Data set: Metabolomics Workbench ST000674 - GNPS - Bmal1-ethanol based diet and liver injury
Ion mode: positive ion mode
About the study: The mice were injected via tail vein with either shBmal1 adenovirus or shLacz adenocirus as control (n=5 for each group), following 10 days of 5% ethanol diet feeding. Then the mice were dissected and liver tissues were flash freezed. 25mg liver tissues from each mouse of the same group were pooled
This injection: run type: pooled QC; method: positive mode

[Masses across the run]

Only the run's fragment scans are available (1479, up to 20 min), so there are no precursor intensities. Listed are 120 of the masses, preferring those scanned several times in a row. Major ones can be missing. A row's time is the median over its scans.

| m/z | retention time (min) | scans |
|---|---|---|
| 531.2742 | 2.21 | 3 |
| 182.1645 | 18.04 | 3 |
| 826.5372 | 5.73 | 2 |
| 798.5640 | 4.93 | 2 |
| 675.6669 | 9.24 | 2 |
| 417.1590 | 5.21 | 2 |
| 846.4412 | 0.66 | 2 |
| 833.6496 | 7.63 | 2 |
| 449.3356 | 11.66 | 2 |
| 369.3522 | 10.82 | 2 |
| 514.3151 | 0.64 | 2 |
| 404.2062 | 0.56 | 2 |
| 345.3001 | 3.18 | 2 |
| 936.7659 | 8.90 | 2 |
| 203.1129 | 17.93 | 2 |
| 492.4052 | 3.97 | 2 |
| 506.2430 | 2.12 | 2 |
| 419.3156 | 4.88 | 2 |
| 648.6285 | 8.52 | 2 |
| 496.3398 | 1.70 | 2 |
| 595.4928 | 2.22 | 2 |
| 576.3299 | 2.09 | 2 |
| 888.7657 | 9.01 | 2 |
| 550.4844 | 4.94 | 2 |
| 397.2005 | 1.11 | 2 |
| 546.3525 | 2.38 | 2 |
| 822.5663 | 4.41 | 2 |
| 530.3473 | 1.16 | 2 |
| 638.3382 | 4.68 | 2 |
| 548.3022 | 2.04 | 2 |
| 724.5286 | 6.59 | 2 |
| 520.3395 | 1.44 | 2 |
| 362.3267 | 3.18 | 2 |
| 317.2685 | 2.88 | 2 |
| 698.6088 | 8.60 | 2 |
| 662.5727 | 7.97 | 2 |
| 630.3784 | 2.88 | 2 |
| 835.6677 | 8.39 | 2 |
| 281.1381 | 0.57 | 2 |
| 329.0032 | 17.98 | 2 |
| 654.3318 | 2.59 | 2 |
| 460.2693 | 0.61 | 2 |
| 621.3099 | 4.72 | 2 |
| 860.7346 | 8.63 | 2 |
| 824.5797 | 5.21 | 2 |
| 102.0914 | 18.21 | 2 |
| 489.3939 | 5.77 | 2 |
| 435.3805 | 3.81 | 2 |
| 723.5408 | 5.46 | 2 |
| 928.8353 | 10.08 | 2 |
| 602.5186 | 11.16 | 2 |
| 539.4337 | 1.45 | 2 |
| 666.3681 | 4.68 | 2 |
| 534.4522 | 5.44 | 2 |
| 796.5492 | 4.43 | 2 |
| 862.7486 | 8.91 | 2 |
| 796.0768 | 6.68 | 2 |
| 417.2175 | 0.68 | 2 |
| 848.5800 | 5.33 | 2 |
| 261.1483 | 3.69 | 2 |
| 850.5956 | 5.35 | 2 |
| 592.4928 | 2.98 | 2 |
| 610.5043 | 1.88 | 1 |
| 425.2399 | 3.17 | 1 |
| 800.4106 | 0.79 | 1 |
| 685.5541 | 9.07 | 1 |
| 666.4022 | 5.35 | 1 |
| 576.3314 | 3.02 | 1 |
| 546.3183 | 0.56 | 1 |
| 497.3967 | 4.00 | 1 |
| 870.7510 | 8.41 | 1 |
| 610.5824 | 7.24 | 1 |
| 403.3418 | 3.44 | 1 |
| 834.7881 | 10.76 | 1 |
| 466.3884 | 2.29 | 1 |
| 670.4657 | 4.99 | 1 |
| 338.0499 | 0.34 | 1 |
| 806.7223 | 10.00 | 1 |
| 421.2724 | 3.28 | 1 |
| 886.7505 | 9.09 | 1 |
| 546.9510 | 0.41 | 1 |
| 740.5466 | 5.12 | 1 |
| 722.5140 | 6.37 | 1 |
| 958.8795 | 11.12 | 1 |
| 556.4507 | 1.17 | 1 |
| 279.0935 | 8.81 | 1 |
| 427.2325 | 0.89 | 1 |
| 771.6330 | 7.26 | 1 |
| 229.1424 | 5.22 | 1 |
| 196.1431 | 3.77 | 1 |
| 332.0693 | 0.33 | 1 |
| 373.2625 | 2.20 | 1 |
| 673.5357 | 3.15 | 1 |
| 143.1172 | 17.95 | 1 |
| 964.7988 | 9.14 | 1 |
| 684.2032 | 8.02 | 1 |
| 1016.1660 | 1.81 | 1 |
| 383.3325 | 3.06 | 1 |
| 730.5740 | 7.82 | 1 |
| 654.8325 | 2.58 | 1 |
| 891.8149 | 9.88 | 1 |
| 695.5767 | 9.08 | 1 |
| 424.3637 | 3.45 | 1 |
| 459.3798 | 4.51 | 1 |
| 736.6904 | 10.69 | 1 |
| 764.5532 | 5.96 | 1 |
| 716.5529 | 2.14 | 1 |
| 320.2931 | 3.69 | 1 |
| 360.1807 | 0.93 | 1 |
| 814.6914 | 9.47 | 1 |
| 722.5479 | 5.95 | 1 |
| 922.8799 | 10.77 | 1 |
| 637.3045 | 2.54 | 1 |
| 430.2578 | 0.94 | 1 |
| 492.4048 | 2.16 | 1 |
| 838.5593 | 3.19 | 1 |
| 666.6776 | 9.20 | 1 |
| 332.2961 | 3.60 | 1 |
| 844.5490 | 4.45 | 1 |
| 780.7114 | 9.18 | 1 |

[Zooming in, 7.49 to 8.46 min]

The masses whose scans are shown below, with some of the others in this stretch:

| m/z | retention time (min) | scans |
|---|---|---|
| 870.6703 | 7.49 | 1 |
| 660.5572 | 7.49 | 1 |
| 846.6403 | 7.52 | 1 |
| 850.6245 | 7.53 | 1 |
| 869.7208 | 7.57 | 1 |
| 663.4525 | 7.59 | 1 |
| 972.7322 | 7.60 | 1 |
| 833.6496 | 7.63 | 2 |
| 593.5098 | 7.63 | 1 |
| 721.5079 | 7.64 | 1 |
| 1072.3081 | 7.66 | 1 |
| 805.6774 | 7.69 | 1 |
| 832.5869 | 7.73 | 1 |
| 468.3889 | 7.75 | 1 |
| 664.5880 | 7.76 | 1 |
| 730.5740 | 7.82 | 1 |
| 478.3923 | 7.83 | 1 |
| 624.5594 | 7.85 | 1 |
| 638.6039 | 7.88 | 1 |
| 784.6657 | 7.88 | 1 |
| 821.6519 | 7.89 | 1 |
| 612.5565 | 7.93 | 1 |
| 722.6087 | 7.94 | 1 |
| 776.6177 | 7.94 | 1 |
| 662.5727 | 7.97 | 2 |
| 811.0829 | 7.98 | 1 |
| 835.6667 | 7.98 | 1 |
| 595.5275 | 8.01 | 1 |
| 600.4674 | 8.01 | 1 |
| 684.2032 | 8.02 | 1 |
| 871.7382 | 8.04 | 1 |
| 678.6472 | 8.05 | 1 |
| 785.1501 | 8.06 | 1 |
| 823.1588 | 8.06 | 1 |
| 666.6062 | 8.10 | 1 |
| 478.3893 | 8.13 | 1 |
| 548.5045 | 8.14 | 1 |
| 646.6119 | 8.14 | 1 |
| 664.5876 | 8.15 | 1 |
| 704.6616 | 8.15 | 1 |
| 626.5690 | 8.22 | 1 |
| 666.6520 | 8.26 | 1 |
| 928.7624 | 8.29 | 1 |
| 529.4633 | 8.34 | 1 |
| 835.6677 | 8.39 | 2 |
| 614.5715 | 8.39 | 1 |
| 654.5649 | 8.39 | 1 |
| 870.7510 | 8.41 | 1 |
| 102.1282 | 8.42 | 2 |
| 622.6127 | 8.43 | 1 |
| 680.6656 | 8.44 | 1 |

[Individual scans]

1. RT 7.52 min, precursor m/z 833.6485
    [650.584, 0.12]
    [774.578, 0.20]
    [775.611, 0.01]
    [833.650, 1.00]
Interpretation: Lipid SM 42:3;O2 (C47H91N2O6P, [M+Na]+); chains and positions are not fixed. Confidence 0.97.
Fragment ions:
  m/z 774.578 C44H82NNaO6P+ (loss of C3H9N)
  m/z 833.650 C47H91N2NaO6P+ (precursor)

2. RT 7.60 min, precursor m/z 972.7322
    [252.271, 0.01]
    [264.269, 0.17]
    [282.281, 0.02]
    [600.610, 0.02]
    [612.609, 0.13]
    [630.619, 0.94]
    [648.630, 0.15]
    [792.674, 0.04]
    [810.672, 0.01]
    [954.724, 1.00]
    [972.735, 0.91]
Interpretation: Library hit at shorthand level: Hex2Cer 18:1;O2/24:1 | C54H101NO13 | [M+H]+. Compound class: dihexosylceramide.
Fragment ions:
  m/z 252.271 C17H34N+
  m/z 264.269 C18H34N+
  m/z 282.281 C18H36NO+
  m/z 600.610 C41H78NO+
  m/z 612.609 C42H78NO+
  m/z 630.619 C42H80NO2+
  m/z 792.674 C48H90NO7+
  m/z 810.672 C44H92NO11+
  m/z 954.724 C54H100NO12+ (loss of H2O)
  m/z 972.735 C54H102NO13+ (precursor)

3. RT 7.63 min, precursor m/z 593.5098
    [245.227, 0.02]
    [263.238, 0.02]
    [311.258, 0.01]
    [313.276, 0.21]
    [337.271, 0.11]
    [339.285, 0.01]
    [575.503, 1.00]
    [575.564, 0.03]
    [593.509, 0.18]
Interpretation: Neutral losses: H2O to 575.503. Ranked ion formulas (unconfirmed): C32H69N2O7+, score 0.16. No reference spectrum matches.

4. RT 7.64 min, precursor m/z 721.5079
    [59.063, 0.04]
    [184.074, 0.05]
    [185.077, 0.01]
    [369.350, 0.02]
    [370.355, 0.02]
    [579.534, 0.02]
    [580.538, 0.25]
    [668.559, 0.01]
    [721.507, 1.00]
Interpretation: Ion formula probably C44H70N2O4P+. Another ion of the same compound would help confirm this.

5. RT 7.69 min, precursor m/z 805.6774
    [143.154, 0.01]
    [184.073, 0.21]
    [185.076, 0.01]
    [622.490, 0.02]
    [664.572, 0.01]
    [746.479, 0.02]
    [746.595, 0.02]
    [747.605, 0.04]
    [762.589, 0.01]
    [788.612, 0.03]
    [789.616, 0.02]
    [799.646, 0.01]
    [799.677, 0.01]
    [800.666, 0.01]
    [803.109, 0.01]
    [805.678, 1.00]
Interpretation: Ion formula probably C45H94N2O7P+. Confidence 0.59.
Fragment ions:
  m/z 184.073 C5H15NO4P+
  m/z 747.605 C41H84N2O7P+ (loss of C4H10)
  m/z 805.678 C45H94N2O7P+ (precursor)

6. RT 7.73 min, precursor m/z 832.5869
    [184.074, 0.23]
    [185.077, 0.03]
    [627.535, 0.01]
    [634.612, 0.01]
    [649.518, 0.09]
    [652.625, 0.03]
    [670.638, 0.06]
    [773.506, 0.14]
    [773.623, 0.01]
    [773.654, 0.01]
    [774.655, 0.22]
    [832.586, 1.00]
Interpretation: Composition C46H84NNaO8P+; not identified further. Confidence 0.92.
Fragment ions:
  m/z 652.625 C41H82NO4+
  m/z 773.506 C43H75NaO8P+ (loss of C3H9N)
  m/z 832.586 C46H84NNaO8P+ (precursor)

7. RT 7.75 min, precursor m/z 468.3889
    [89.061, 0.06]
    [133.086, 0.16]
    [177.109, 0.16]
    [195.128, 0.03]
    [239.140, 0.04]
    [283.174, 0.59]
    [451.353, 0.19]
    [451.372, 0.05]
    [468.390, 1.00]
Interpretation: [M+NH4]+ of C24H50O7; a weak lead is Hexaethylene glycol monododecyl ether, CCCCCCCCCCCCOCCOCCOCCOCCOCCOCCO or something close to it. Confidence 0.50.
Fragment ions:
  m/z 283.174 C12H27O7+
  m/z 468.390 C24H54NO7+ (precursor)
Chance of each structure for C24H50O7 [M+NH4]+:
  Hexaethylene glycol monododecyl ether, CCCCCCCCCCCCOCCOCCOCCOCCOCCOCCO 26%
  CCCCCCCCCCC(C)OCCOCCOCCOCCOCCOCCO (in silico) 4%
  CCCCCCCC(CCCC)OCCOCCOCCOCCOCCOCCO 3%
  none of these 67%

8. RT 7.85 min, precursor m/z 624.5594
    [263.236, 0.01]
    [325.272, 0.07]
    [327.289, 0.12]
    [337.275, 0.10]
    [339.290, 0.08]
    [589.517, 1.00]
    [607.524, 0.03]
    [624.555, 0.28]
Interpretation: Likely formula C38H70O5 ([M+NH4]+, ion C38H74NO5+). Confidence 0.98. Class: Glycerolipids.
Fragment ions:
  m/z 327.289 C20H39O3+
  m/z 337.275 C21H37O3+
  m/z 339.290 C21H39O3+
  m/z 589.517 C38H69O4+ (loss of H2O + NH3)
  m/z 624.555 C38H74NO5+ (precursor)

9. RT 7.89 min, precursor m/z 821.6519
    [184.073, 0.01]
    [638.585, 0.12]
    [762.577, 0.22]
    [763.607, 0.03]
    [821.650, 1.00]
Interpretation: Likely formula C46H91N2O6P ([M+Na]+, ion C46H91N2NaO6P+). Confidence 0.99.
Fragment ions:
  m/z 762.577 C43H82NNaO6P+ (loss of C3H9N)
  m/z 821.650 C46H91N2NaO6P+ (precursor)

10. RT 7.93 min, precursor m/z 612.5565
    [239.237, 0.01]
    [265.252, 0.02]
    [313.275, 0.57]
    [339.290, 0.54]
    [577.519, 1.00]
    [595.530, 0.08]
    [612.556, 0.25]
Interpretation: diacylglycerol; DG 16:0_18:1; C37H70O5; [M+NH4]+.
Fragment ions:
  m/z 313.275 C19H37O3+
  m/z 339.290 C21H39O3+
  m/z 577.519 C37H69O4+ (loss of H2O + NH3)
  m/z 595.530 C37H71O5+ (loss of NH3)
  m/z 612.556 C37H74NO5+ (precursor)

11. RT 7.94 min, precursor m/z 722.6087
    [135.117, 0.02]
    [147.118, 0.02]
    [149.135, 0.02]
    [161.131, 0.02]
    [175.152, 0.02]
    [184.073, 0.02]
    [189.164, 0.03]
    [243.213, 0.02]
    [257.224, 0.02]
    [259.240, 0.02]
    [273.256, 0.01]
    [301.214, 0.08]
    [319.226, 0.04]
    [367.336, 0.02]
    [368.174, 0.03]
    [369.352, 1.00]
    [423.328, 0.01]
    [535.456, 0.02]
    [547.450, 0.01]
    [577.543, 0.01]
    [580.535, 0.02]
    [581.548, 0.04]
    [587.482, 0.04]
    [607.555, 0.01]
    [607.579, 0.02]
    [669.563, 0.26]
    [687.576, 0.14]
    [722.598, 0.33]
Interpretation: Lipid CE 20:4;O2 (C47H76O4, [M+NH4]+); chains and positions are not fixed. Confidence 0.91.
Fragment ions:
  m/z 369.352 C27H45+
  m/z 669.563 C47H73O2+ (loss of 2 H2O + NH3)
  m/z 687.576 C47H75O3+ (loss of H2O + NH3)

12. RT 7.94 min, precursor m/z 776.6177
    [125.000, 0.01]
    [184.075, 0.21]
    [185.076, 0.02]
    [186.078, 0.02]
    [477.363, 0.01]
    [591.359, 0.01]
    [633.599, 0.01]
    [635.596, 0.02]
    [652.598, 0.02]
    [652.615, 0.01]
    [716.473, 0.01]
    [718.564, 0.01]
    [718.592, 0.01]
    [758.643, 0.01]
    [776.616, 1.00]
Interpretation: Ion formula probably C43H87NO8P+. Confidence 0.72. Class: Glycerophospholipids.
Fragment ions:
  m/z 635.596 C41H79O4+
  m/z 776.616 C43H87NO8P+ (precursor)

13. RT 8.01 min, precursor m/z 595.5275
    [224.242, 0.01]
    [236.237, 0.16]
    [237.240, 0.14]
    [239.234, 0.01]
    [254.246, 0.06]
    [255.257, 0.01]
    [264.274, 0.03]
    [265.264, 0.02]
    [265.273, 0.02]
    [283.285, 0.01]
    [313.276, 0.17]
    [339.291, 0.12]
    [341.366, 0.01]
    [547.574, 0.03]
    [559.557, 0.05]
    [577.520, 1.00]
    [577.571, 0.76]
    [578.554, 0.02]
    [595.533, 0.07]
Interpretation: Comes out with scan 10, and together they fit one molecule, C37H70O5, as [M+NH4]+ there and [M+H]+ here. The ion is then C37H71O5+.
Fragment ions:
  m/z 313.276 C19H37O3+
  m/z 339.291 C21H39O3+
  m/z 577.520 C37H69O4+ (loss of H2O)
  m/z 595.533 C37H71O5+ (precursor)

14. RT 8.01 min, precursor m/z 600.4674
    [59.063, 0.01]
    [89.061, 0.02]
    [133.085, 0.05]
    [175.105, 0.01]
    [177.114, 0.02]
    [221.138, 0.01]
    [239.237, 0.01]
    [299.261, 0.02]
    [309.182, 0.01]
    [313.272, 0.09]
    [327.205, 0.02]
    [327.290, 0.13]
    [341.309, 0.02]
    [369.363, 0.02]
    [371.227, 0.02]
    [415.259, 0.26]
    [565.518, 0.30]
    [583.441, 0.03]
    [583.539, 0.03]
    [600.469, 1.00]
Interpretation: Composition C30H66NO10+; not identified further.

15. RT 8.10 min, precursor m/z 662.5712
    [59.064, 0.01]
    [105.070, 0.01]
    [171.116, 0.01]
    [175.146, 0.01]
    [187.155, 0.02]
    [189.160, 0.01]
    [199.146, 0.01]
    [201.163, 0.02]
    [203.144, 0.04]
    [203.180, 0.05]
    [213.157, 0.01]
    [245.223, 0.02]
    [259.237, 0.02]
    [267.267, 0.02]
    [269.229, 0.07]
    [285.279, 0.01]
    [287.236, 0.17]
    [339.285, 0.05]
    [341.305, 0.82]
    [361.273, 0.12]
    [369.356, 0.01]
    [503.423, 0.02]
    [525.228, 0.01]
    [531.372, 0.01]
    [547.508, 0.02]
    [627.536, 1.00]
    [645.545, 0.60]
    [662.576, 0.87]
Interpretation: [M+NH4]+ of DG 18:0_20:4, C41H72O5 (rule-based lipid annotation).
Fragment ions:
  m/z 203.180 C15H23+
  m/z 269.229 C20H29+
  m/z 287.236 C20H31O+
  m/z 341.305 C21H41O3+
  m/z 361.273 C23H37O3+
  m/z 627.536 C41H71O4+ (loss of H2O + NH3)
  m/z 645.545 C41H73O5+ (loss of NH3)
  m/z 662.576 C41H76NO5+ (precursor)

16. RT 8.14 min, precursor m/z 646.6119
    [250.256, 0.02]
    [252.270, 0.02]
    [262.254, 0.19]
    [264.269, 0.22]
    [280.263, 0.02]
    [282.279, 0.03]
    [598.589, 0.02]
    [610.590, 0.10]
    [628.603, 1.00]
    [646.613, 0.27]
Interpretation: Likely formula C42H79NO3 ([M+H]+, ion C42H80NO3+). Confidence 0.99. Class: Sphingolipids.
Fragment ions:
  m/z 262.254 C18H32N+
  m/z 264.269 C18H34N+
  m/z 610.590 C42H76NO+ (loss of 2 H2O)
  m/z 628.603 C42H78NO2+ (loss of H2O)
  m/z 646.613 C42H80NO3+ (precursor)

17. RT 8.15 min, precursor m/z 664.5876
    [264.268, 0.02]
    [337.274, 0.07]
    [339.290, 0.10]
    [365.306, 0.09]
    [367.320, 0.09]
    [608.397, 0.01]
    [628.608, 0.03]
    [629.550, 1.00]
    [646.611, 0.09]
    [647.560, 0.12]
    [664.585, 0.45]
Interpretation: Ion formula probably C41H78NO5+.
Fragment ions:
  m/z 337.274 C21H37O3+
  m/z 339.290 C21H39O3+
  m/z 365.306 C23H41O3+
  m/z 367.320 C23H43O3+
  m/z 629.550 C41H73O4+ (loss of H2O + NH3)
  m/z 647.560 C41H75O5+ (loss of NH3)
  m/z 664.585 C41H78NO5+ (precursor)

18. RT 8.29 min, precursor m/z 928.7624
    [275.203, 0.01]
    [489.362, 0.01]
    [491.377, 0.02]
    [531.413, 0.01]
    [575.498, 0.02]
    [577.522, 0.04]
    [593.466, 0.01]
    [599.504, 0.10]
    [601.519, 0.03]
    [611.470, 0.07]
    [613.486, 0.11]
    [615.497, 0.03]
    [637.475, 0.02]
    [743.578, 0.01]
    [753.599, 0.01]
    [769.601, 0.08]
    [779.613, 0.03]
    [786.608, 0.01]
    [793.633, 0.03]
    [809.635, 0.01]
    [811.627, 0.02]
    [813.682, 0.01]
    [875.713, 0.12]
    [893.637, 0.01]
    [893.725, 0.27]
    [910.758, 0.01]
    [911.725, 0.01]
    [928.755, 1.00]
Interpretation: Ion formula probably C57H102NO8+.
Fragment ions:
  m/z 577.522 C37H69O4+
  m/z 599.504 C39H67O4+
  m/z 601.519 C39H69O4+
  m/z 611.470 C39H63O5+
  m/z 613.486 C39H65O5+
  m/z 615.497 C39H67O5+
  m/z 769.601 C48H81O7+
  m/z 875.713 C57H95O6+ (loss of 2 H2O + NH3)
  m/z 893.725 C57H97O7+ (loss of H2O + NH3)
  m/z 928.755 C57H102NO8+ (precursor)

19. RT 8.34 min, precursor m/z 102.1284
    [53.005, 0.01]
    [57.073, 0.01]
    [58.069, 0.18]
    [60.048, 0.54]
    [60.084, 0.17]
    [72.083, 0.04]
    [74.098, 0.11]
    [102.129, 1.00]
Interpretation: Ion formula probably C6H16N+. Possibly formed in the source.

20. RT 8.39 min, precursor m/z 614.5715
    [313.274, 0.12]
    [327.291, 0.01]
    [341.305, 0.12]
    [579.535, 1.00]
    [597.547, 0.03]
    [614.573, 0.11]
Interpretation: Likely formula C37H72O5 ([M+NH4]+, ion C37H76NO5+). Confidence 0.90. Class: Glycerolipids.
Fragment ions:
  m/z 313.274 C19H37O3+
  m/z 341.305 C21H41O3+
  m/z 579.535 C37H71O4+ (loss of H2O + NH3)
  m/z 614.573 C37H76NO5+ (precursor)

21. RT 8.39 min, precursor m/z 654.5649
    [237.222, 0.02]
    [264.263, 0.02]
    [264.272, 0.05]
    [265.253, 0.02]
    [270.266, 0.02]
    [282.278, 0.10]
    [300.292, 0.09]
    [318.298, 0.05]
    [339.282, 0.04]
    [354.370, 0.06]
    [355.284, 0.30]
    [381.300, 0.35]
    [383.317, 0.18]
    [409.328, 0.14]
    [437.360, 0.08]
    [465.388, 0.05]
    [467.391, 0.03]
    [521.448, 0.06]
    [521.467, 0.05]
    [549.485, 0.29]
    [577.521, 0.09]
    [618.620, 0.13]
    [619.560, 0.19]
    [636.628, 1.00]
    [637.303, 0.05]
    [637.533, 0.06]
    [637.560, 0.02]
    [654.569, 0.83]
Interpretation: Composition C39H76NO6+; not identified further. A better scan would help confirm this.

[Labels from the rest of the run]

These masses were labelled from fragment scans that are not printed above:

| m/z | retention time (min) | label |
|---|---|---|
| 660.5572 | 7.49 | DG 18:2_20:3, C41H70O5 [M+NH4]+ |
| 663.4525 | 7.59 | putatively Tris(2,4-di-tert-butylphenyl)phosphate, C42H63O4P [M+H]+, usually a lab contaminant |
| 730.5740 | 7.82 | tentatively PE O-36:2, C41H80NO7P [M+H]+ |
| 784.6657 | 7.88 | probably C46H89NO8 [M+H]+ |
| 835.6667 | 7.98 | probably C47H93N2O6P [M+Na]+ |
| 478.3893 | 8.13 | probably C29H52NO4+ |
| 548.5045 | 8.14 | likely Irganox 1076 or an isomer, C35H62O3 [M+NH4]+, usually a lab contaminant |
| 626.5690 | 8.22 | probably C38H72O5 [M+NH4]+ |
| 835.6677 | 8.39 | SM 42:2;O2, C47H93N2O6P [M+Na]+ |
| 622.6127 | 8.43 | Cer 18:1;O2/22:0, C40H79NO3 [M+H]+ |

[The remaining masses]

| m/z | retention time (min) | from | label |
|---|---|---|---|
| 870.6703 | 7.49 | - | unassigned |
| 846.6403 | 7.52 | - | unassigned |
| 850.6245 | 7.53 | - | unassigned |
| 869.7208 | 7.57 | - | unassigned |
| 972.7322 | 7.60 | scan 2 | putatively Hex2Cer 18:1;O2/24:1, C54H101NO13 [M+H]+ |
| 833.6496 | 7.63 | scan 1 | SM 42:3;O2, C47H91N2O6P [M+Na]+ |
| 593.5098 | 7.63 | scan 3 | unassigned |
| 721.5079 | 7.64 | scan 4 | tentatively C44H70N2O4P+ |
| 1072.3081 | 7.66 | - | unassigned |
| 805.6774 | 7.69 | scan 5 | tentatively C45H94N2O7P+ |
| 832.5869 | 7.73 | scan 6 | C46H84NNaO8P+ |
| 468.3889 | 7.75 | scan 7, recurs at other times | tentatively Hexaethylene glycol monododecyl ether or an isomer, C24H50O7 [M+NH4]+, usually a lab contaminant (perhaps background, or a peak's tail) |
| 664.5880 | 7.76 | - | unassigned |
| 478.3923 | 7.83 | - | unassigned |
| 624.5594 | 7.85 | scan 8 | probably C38H70O5 [M+NH4]+ |
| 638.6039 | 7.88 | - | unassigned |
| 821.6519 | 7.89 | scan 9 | probably C46H91N2O6P [M+Na]+ |
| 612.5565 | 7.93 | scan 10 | DG 16:0_18:1, C37H70O5 [M+NH4]+ |
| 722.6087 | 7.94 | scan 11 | CE 20:4;O2, C47H76O4 [M+NH4]+ |
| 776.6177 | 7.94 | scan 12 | tentatively C43H87NO8P+ |
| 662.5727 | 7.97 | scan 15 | DG 18:0_20:4, C41H72O5 [M+NH4]+ |
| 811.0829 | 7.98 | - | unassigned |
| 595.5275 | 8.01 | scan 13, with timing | probably [M+H]+ of the molecule that gives 612.5565 (DG 16:0_18:1) |
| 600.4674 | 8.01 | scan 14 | probably C30H66NO10+ |
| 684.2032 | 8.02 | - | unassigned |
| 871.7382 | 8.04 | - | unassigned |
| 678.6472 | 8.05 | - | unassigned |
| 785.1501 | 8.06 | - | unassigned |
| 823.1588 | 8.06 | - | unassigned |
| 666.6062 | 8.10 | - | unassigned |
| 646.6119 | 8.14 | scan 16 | probably C42H79NO3 [M+H]+ |
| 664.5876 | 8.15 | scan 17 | tentatively C41H78NO5+ |
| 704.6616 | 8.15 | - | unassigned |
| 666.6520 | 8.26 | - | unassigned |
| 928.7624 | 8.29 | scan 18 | tentatively C57H102NO8+ |
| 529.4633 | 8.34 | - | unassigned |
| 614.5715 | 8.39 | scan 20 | probably C37H72O5 [M+NH4]+ |
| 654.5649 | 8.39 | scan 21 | probably C39H76NO6+ |
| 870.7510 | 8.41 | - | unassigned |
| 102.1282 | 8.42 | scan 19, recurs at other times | tentatively C6H16N+ (perhaps background, or a peak's tail) |
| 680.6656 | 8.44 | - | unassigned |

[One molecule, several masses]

- At 7.93 min, 2 masses probably come from one molecule, DG 16:0_18:1 (C37H70O5): 612.5565 [M+NH4]+ and 595.5275 [M+H]+.